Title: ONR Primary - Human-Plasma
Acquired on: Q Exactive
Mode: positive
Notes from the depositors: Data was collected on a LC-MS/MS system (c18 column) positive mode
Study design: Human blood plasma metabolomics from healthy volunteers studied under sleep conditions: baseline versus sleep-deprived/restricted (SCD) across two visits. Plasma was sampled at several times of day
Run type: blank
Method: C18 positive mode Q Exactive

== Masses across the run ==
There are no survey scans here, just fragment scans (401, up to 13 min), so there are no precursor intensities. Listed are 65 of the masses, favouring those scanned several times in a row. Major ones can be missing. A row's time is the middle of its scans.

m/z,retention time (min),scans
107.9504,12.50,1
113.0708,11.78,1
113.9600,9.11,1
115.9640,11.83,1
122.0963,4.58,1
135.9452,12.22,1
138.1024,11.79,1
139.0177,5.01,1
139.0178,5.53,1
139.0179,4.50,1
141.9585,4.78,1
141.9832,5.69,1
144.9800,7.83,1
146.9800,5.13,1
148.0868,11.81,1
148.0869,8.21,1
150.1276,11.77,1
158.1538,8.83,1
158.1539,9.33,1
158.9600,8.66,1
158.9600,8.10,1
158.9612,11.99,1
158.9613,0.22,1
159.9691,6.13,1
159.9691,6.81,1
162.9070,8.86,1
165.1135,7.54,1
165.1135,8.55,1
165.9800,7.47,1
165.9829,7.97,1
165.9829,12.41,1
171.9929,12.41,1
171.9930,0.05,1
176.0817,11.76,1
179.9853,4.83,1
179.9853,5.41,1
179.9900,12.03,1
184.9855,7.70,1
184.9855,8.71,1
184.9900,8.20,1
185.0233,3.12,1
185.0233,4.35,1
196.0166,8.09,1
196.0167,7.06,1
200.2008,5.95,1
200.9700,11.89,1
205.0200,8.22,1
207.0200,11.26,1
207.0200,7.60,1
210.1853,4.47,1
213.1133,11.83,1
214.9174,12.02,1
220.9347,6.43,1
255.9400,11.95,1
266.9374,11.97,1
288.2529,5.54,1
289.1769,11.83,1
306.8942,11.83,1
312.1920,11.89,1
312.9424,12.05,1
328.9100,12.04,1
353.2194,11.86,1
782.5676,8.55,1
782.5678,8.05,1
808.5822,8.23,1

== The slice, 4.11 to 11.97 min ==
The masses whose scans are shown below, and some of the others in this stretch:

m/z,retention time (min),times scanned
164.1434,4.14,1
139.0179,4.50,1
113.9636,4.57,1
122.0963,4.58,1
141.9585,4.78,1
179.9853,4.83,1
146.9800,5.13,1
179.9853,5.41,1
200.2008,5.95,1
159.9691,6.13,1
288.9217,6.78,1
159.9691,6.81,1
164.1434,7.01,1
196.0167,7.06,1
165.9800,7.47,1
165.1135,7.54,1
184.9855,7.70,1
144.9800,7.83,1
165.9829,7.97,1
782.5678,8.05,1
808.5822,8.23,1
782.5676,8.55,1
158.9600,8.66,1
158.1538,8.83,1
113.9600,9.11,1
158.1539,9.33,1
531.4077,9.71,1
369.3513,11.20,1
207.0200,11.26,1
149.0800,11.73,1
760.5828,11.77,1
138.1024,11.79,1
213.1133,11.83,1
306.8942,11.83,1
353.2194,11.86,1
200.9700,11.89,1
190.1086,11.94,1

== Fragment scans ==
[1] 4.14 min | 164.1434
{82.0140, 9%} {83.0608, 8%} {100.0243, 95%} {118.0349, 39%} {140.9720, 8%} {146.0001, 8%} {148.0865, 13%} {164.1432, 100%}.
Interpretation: Tentative composition C11H18N+. Another ion of the same compound would help confirm this. Some main peaks are unassigned, so the spectrum may be mixed.

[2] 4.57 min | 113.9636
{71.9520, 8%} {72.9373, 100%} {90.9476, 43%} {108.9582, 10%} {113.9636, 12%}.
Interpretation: Likely iron adduct ion: FeC2H4NO+.

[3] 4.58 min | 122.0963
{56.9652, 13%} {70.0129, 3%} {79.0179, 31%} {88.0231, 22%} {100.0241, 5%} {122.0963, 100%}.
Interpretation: Tentative composition C8H12N+. This spectrum alone may not be enough to confirm it.

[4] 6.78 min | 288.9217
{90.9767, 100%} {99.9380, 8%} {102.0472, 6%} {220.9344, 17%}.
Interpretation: Likely inorganic or metal-containing ion.

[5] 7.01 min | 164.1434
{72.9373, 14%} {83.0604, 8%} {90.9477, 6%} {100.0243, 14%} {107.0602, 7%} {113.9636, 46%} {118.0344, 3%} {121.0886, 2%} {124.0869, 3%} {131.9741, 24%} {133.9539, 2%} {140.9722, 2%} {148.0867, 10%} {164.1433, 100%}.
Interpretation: No confident match or formula.

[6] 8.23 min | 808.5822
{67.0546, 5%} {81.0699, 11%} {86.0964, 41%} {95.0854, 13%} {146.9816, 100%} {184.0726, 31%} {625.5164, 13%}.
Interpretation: Likely formula C44H84NO8P ([M+Na]+, ion C44H84NNaO8P+). Likely class: Glycerophospholipids.
Peaks: 67.0546 = C5H7+; 81.0699 = C6H9+; 86.0964 = C5H12N+; 95.0854 = C7H11+; 146.9816 = C2H5NaO4P+

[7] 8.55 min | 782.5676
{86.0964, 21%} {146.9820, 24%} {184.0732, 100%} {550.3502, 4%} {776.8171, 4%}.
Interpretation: The ion is C42H82NNaO8P+. Likely class: Glycerophospholipids.
Peaks: 86.0964 = C5H12N+; 146.9820 = C2H5NaO4P+; 550.3502 = C27H53NO8P+

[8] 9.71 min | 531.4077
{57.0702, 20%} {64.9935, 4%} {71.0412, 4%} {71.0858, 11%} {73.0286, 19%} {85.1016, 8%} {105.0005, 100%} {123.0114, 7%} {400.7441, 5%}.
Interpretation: Likely CCCCCCCCCCCCOC(=O)CCSCCC(=O)OCCCCCCC(O)CCCCC or a close isomer (C30H58O5S, [M+H]+). Likely class: Carboxylic acids and derivatives.
Peaks: 57.0702 = C4H9+; 71.0858 = C5H11+; 73.0286 = C3H5O2+; 85.1016 = C6H13+; 105.0005 = C3H5O2S+; 123.0114 = C3H7O3S+

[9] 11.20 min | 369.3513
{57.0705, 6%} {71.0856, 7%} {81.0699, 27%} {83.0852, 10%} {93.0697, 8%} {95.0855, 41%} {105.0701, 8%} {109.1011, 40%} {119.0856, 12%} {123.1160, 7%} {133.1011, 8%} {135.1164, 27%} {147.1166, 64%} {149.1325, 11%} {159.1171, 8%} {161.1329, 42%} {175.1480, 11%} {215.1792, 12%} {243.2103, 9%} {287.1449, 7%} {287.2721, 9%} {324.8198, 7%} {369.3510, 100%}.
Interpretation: The ion is C27H45+.
Peaks: 57.0705 = C4H9+; 71.0856 = C5H11+; 81.0699 = C6H9+; 83.0852 = C6H11+; 93.0697 = C7H9+; 95.0855 = C7H11+; 105.0701 = C8H9+; 109.1011 = C8H13+; 119.0856 = C9H11+; 123.1160 = C9H15+; 133.1011 = C10H13+; 135.1164 = C10H15+; 147.1166 = C11H15+; 149.1325 = C11H17+; 159.1171 = C12H15+; 161.1329 = C12H17+; 175.1480 = C13H19+; 215.1792 = C16H23+; 243.2103 = C18H27+; 287.2721 = C21H35+ (loss of C6H10); 369.3510 = precursor

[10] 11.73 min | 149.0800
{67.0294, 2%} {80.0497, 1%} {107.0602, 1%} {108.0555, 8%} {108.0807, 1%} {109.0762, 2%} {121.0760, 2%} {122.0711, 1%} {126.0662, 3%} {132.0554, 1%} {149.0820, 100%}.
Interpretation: The ion is C7H9N4+.
Peaks: 67.0294 = C3H3N2+ (loss of C4H6N2); 80.0497 = C5H6N+ (loss of C2H3N3); 107.0602 = C6H7N2+ (loss of CH2N2); 108.0555 = C5H6N3+ (loss of C2H3N); 109.0762 = C6H9N2+ (loss of CN2); 122.0711 = C6H8N3+ (loss of HCN); 132.0554 = C7H6N3+ (loss of NH3); 149.0820 = precursor

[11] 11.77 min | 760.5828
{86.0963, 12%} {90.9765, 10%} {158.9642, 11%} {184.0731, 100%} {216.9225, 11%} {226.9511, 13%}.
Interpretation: Lipid: PC 34:1 (C42H82NO8P, [M+H]+).
Peaks: 86.0963 = C5H12N+; 184.0731 = C5H15NO4P+

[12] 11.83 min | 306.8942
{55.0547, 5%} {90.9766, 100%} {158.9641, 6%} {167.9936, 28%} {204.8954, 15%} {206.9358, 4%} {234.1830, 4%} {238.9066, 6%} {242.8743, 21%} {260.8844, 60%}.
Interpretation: Likely inorganic or metal-containing ion.

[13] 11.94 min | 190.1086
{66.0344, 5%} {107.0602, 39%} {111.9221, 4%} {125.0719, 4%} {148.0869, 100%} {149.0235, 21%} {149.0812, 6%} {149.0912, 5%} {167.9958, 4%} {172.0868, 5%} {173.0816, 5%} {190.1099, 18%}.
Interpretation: The ion is C9H12N5+. Another ion of the same compound would help confirm this.
Peaks: 66.0344 = C4H4N+; 107.0602 = C6H7N2+ (loss of C3H5N3); 148.0869 = C8H10N3+ (loss of CH2N2); 149.0812 = C7H9N4+ (loss of C2H3N); 173.0816 = C9H9N4+ (loss of NH3); 190.1099 = precursor

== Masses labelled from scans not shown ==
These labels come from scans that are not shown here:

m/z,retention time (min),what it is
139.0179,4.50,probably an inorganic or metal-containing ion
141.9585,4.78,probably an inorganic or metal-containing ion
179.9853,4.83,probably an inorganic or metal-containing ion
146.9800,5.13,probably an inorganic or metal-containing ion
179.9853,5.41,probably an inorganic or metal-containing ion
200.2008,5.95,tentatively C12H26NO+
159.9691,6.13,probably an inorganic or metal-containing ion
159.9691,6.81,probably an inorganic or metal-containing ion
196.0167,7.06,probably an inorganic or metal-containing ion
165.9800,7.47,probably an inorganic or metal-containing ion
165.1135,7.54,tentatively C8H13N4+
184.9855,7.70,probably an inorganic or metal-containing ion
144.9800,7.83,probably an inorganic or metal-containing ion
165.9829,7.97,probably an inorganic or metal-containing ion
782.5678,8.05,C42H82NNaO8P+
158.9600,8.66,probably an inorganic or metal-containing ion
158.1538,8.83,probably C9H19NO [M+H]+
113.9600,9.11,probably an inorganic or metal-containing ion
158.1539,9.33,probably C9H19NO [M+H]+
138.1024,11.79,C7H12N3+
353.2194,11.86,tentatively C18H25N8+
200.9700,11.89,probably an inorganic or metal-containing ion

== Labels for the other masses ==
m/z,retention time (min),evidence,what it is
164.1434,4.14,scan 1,tentatively C11H18N+ (the spectrum may be mixed)
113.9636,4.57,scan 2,probably an iron adduct ion
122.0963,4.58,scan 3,tentatively C8H12N+
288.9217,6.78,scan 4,probably an inorganic or metal-containing ion
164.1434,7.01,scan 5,unknown
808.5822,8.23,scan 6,probably C44H84NO8P [M+Na]+
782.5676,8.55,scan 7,C42H82NNaO8P+
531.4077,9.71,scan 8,"likely CCCCCCCCCCCCOC(=O)CCSCCC(=O)OCCCCCCC(O)CCCCC or an isomer, C30H58O5S [M+H]+, usually a lab contaminant"
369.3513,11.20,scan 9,C27H45+
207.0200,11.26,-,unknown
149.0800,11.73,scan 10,C7H9N4+
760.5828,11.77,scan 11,"PC 34:1, C42H82NO8P [M+H]+"
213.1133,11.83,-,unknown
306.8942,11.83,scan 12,probably an inorganic or metal-containing ion
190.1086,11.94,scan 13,probably C9H12N5+